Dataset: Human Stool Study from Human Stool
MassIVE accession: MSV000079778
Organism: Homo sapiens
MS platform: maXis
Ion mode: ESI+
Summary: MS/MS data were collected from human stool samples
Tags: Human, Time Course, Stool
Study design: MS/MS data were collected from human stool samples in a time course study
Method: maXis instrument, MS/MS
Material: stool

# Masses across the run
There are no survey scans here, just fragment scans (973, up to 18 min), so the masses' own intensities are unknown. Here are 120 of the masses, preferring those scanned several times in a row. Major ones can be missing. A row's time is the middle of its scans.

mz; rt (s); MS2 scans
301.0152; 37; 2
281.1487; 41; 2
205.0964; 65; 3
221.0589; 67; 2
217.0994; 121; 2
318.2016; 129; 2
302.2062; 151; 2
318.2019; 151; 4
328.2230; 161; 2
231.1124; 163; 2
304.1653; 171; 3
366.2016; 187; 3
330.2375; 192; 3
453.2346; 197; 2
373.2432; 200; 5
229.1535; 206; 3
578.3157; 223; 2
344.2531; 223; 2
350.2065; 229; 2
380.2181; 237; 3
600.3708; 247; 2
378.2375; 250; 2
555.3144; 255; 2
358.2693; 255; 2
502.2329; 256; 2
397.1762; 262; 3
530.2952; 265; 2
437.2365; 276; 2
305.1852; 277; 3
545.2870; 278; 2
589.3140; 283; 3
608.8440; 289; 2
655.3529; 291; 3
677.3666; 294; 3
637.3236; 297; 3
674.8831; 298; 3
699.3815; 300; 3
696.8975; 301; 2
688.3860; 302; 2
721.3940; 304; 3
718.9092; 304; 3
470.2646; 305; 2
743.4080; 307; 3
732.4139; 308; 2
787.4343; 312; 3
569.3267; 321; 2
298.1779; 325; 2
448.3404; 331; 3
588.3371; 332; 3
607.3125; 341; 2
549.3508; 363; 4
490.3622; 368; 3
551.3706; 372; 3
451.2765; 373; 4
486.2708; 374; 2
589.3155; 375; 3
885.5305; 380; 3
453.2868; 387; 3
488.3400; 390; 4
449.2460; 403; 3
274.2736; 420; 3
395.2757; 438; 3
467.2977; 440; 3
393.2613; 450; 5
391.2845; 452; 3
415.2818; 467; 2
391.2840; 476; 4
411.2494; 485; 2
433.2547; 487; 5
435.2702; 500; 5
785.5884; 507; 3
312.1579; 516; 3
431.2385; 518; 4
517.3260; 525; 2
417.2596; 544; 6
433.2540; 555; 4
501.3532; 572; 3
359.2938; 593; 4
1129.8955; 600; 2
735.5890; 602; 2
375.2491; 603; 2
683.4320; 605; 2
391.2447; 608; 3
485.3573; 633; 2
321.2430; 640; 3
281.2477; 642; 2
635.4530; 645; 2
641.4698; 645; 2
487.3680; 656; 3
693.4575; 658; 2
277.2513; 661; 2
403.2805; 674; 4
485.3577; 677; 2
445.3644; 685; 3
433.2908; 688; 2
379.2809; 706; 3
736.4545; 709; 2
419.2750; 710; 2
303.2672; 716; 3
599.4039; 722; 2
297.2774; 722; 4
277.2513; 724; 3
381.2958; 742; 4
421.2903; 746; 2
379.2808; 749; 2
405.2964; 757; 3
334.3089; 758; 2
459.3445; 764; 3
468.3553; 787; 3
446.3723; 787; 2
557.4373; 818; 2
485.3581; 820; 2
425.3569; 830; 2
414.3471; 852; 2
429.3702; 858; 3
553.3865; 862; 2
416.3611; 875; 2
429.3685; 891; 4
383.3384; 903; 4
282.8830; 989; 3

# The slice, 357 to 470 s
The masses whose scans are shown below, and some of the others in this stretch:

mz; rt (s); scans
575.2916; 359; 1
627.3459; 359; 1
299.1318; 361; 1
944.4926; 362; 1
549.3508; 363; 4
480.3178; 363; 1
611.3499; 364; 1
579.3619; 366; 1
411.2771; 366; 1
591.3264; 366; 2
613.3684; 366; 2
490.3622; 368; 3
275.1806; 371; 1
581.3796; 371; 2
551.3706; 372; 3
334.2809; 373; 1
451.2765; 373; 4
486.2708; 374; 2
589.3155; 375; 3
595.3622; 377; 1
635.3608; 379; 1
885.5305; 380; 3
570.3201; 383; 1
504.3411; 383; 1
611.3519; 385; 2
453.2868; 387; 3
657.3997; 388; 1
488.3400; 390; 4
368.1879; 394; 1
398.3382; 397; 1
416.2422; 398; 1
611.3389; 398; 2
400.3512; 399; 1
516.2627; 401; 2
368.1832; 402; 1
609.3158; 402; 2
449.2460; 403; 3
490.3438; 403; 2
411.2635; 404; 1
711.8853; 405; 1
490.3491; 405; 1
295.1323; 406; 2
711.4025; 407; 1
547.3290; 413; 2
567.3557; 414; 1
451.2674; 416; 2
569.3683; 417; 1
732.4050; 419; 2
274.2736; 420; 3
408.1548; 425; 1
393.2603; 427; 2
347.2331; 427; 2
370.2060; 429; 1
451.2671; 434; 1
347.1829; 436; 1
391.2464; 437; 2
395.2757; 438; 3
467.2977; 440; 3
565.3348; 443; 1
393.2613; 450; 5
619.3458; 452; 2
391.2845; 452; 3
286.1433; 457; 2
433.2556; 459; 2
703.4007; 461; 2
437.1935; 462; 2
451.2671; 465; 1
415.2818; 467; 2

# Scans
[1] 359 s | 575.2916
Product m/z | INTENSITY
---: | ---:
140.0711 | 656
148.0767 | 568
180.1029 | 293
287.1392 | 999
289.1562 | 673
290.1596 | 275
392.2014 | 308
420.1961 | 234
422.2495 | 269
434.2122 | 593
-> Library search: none. Formula: undetermined.

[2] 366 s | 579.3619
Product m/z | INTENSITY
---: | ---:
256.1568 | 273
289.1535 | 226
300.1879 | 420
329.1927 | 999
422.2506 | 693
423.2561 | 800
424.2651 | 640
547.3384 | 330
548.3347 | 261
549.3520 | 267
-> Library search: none. Formula: undetermined. Losses from the precursor: CH2O to 549.3520, CH4O to 547.3384.

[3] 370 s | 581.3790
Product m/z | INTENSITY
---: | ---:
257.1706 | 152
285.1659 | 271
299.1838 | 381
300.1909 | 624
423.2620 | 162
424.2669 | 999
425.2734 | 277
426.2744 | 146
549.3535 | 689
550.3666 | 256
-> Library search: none. Formula: undetermined. Losses from the precursor: CH4O to 549.3535.

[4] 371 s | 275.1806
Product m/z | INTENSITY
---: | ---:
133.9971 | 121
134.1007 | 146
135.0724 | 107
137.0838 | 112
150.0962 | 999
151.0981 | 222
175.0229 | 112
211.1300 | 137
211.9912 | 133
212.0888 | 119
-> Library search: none. Formula: undetermined.

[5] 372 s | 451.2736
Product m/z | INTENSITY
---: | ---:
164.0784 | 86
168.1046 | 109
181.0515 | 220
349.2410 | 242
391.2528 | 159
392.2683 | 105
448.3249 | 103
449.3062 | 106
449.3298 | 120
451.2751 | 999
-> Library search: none. Formula: undetermined. Losses from the precursor: C2H4O2 to 391.2528.

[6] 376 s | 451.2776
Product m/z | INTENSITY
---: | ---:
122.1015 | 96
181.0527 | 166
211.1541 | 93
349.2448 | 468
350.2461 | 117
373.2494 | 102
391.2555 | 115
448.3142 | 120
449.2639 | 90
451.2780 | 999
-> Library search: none. Formula: undetermined. Losses from the precursor: C2H4O2 to 391.2555.

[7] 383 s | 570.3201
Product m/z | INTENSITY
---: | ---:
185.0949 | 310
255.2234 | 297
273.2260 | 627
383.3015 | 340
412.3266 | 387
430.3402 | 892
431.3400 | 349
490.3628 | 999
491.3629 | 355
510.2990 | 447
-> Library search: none. Formula: undetermined. Losses from the precursor: C2H4O2 to 510.2990, SO3 to 490.3628.

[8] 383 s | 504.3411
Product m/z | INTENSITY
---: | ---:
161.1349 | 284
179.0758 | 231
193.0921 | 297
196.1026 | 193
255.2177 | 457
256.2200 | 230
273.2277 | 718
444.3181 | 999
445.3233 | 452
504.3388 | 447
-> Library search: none. Formula: undetermined.

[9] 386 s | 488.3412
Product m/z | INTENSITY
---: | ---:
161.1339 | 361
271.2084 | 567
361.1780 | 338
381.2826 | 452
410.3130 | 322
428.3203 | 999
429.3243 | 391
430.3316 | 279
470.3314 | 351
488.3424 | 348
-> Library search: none. Formula: undetermined. Losses from the precursor: H2O to 470.3314, C2H4O2 to 428.3203.

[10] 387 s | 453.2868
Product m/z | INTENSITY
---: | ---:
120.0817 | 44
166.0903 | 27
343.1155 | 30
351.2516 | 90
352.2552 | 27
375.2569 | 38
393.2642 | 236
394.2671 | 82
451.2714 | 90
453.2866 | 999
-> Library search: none. Formula: undetermined. Low-mass fragments fit 120.0817 C8H10N+.

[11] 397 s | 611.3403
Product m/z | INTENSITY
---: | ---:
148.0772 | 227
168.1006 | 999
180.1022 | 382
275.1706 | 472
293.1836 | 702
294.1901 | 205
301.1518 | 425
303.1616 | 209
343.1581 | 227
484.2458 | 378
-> Likely formula C33H46N4O7 ([M+H]+, ion C33H47N4O7+). A better scan would help confirm this. Estimated probability 0.79.
Annotated peaks:
180.1022 C10H14NO2+
275.1706 C11H23N4O4+
294.1901 C13H28NO6+
301.1518 C12H21N4O5+

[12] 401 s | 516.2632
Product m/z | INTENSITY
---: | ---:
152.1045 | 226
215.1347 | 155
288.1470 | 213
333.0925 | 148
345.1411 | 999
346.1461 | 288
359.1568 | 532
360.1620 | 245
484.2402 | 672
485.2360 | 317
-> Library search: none. Formula: undetermined. Losses from the precursor: CH4O to 484.2402.

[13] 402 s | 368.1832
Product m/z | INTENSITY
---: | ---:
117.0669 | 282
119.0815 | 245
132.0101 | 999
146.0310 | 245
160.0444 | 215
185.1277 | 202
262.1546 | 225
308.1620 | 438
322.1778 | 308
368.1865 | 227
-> Tentative composition C22H26NO4+. A better scan would help confirm this. Much of the strong signal is not assigned to this ion.

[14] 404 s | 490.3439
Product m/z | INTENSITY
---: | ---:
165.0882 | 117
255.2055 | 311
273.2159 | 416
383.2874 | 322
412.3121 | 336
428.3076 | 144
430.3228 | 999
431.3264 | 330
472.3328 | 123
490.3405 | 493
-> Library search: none. Formula: undetermined. Losses from the precursor: H2O to 472.3328, C2H4O2 to 430.3228.

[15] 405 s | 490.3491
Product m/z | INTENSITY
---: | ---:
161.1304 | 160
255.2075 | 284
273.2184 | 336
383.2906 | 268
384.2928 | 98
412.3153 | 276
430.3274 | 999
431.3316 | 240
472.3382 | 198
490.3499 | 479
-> Ion formula C29H48NO5+; adduct and structure open. A better scan would help confirm this.

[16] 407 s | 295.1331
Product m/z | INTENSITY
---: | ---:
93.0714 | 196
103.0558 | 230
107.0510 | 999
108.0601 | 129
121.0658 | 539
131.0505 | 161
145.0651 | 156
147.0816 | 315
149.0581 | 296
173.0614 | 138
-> Tentative composition C19H19O3+. A better scan would help confirm this. Much of the strong signal is not assigned to this ion.

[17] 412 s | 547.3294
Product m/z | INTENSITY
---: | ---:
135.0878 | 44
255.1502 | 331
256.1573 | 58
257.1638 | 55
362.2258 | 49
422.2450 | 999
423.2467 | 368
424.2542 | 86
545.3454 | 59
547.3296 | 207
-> Likely formula C32H42N4O4 ([M+H]+, ion C32H43N4O4+). Estimated probability 0.77.
Annotated peaks:
255.1502 C16H19N2O+
257.1638 C16H21N2O+
362.2258 C23H28N3O+
547.3296 precursor

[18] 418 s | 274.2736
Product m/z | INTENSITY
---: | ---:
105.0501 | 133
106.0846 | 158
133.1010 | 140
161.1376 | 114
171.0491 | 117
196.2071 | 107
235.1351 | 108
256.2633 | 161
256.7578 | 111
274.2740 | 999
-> Ion formula C16H36NO2+; adduct and structure open.

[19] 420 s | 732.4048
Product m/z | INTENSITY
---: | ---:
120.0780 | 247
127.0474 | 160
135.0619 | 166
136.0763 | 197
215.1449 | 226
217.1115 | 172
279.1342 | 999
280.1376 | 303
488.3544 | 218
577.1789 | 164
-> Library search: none. Formula: undetermined.

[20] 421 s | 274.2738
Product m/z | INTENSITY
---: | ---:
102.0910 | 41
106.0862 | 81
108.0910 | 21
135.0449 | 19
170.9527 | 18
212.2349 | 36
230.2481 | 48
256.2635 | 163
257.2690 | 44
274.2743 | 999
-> Likely formula C16H35NO2 ([M+H]+, ion C16H36NO2+). Estimated probability 0.84.
Candidates, with the chance of each:
Lauryldiethanolamine, CCCCCCCCCCCCN(CCO)CCO as [M+H]+: 0.11
Palmitic acid, CCCCCCCCCCCCCCCC(=O)O as [M+NH4]+: 0.10
something else: 0.79
Annotated peaks:
102.0910 C5H12NO+
106.0862 C4H12NO2+
230.2481 C14H32NO+ (C2H4O lost)
256.2635 C16H34NO+ (H2O lost)
274.2743 precursor

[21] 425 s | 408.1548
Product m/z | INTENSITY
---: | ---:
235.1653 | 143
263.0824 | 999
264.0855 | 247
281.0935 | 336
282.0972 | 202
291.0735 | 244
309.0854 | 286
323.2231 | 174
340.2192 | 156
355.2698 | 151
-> Ion formula C22H22N3O5+; adduct and structure open. A better scan would help confirm this.

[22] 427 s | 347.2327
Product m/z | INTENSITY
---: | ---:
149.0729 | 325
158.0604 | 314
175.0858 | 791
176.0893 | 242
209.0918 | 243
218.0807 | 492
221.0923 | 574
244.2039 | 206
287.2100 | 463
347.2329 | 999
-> Likely formula C20H30N2O3 ([M+H]+, ion C20H31N2O3+). Estimated probability 0.84.
Annotated peaks:
158.0604 C10H8NO+
175.0858 C10H11N2O+
209.0918 C10H13N2O3+
218.0807 C12H12NO3+
221.0923 C11H13N2O3+
287.2100 C18H27N2O+ (C2H4O2 lost)
347.2329 precursor

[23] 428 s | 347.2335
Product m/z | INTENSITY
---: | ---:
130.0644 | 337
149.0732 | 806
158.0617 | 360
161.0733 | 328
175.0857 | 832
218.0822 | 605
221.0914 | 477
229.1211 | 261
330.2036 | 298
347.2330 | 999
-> Likely formula C20H30N2O3 ([M+H]+, ion C20H31N2O3+). A better scan would help confirm this. Estimated probability 0.84.
Annotated peaks:
130.0644 C9H8N+
175.0857 C10H11N2O+
218.0822 C12H12NO3+
221.0914 C11H13N2O3+
229.1211 C15H17O2+
330.2036 C20H28NO3+ (NH3 lost)
347.2330 precursor

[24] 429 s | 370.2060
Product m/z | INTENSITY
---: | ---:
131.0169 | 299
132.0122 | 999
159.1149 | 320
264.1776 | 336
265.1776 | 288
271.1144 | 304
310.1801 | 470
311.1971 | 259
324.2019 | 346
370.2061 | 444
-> Tentative composition C19H32NO4S+. A better scan would help confirm this.

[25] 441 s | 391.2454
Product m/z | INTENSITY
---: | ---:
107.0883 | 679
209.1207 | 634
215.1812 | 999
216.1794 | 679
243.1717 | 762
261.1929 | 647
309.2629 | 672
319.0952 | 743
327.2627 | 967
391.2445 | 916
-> Tentative composition C23H35O5+. Much of the strong signal is not assigned to this ion.

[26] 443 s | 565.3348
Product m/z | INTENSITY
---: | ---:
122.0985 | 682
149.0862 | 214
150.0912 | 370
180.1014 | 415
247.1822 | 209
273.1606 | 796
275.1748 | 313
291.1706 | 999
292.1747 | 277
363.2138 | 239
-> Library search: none. Formula: undetermined.

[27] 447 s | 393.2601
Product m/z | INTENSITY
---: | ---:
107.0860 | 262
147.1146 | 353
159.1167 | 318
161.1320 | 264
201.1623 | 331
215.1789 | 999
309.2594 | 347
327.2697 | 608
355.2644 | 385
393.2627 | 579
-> Tentative composition C21H38NaO5+. Estimated probability 0.50.
Annotated peaks:
107.0860 C8H11+
159.1167 C12H15+
161.1320 C12H17+
393.2627 precursor

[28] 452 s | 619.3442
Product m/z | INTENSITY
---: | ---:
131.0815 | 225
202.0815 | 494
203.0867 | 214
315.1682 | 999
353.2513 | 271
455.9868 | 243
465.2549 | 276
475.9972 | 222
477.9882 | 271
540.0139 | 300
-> Tentatively Stercobilinogen, CCC1C(=O)NC(Cc2[nH]c(Cc3[nH]c(CC4NC(=O)C(C)C4CC)c(C)c3CCC(=O)O)c(CCC(=O)O)c2C)C1C (C33H48N4O6, [M+Na]+). A better scan would help confirm this. Estimated probability 0.70.
Candidates for C33H48N4O6 [M+Na]+, with the chance of each:
Stercobilinogen, CCC1C(=O)NC(Cc2[nH]c(Cc3[nH]c(CC4NC(=O)C(C)C4CC)c(C)c3CCC(=O)O)c(CCC(=O)O)c2C)C1C: 0.70
something else: 0.30
Annotated peaks:
131.0815 C5H11N2O2+
353.2513 C16H34N4NaO3+
465.2549 C31H33N2O2+

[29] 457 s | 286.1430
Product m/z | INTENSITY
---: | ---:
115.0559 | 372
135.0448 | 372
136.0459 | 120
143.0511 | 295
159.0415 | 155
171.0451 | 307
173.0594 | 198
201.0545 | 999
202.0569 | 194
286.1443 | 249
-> Ion formula C17H20NO3+; adduct and structure open. Estimated probability 0.98. Class: Benzodioxoles. A better scan would help confirm this.
Annotated peaks:
135.0448 C8H7O2+
171.0451 C11H7O2+
173.0594 C11H9O2+
201.0545 C12H9O3+ (C5H11N lost)
286.1443 precursor

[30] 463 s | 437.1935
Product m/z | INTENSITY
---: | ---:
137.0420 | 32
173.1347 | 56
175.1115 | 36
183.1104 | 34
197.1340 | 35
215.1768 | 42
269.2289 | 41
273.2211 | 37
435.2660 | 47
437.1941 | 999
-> Tentative composition C24H30NaO6+. A better scan would help confirm this.

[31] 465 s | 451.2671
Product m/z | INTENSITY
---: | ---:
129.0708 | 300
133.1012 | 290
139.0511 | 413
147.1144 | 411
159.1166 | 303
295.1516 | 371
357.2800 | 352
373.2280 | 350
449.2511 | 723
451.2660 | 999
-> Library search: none. Formula: undetermined. Low-mass fragments fit 159.1166 C12H15+, 133.1012 C10H13+, 129.0708 C10H9+.

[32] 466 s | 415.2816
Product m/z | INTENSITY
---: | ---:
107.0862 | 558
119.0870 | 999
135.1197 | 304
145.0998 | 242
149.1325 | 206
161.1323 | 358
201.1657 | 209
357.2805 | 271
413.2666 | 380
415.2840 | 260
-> Tentative composition C24H40NaO4+. Estimated probability 0.69.
Annotated peaks:
107.0862 C8H11+
149.1325 C11H17+
161.1323 C12H17+
357.2805 C24H37O2+
415.2840 precursor

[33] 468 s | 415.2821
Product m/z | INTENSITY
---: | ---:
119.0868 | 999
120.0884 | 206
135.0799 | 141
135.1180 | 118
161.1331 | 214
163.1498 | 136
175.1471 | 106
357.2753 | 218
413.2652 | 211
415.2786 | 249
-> Tentatively ChenoDeoxyCholic acid, CC(CCC(=O)O)C1CCC2C3C(O)CC4CC(O)CCC4(C)C3CCC12C or a related isomer (C24H40O4, [M+Na]+). Estimated probability 0.56.
Annotated peaks:
119.0868 C9H11+
135.0799 C9H11O+
135.1180 C10H15+
161.1331 C12H17+
357.2753 C22H38NaO2+ (C2H2O2 lost)
415.2786 precursor

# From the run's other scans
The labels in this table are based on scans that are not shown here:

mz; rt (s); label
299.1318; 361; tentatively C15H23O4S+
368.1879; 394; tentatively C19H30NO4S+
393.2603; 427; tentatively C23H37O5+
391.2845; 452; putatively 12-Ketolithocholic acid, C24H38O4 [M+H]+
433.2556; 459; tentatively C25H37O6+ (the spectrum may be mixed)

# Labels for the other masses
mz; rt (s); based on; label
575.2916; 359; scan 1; unknown
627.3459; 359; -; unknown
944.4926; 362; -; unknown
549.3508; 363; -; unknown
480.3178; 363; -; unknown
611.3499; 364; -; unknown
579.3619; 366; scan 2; unknown
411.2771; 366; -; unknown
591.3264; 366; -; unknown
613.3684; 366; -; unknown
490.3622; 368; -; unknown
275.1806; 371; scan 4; unknown
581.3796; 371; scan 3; unknown
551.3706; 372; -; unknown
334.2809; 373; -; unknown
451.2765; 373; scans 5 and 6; unknown
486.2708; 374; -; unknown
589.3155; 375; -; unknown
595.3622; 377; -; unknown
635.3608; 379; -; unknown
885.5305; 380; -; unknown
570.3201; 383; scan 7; unknown
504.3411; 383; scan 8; unknown
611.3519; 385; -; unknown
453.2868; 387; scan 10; unknown
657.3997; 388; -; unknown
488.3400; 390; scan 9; unknown
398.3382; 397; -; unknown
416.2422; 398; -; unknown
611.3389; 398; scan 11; probably C33H46N4O7 [M+H]+
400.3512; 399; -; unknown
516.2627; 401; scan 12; unknown
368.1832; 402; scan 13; tentatively C22H26NO4+ (the spectrum may be mixed)
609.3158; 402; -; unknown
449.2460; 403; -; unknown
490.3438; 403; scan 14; unknown
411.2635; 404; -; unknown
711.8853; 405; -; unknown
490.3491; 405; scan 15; probably C29H48NO5+
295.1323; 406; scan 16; tentatively C19H19O3+ (the spectrum may be mixed)
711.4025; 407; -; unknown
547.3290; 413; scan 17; probably C32H42N4O4 [M+H]+
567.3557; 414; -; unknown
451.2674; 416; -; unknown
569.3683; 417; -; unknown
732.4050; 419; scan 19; unknown
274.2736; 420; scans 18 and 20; probably C16H35NO2 [M+H]+
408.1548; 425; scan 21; probably C22H22N3O5+
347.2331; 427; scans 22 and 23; probably C20H30N2O3 [M+H]+
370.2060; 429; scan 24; tentatively C19H32NO4S+
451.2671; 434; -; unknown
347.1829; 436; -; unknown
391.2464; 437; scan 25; tentatively C23H35O5+ (the spectrum may be mixed)
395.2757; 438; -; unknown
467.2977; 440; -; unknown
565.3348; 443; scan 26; unknown
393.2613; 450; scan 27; tentatively C21H38NaO5+
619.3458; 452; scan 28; tentatively Stercobilinogen, C33H48N4O6 [M+Na]+
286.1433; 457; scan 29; probably C17H20NO3+
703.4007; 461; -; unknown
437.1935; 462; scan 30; tentatively C24H30NaO6+
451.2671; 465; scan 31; unknown
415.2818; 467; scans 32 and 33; tentatively ChenoDeoxyCholic acid or an isomer, C24H40O4 [M+Na]+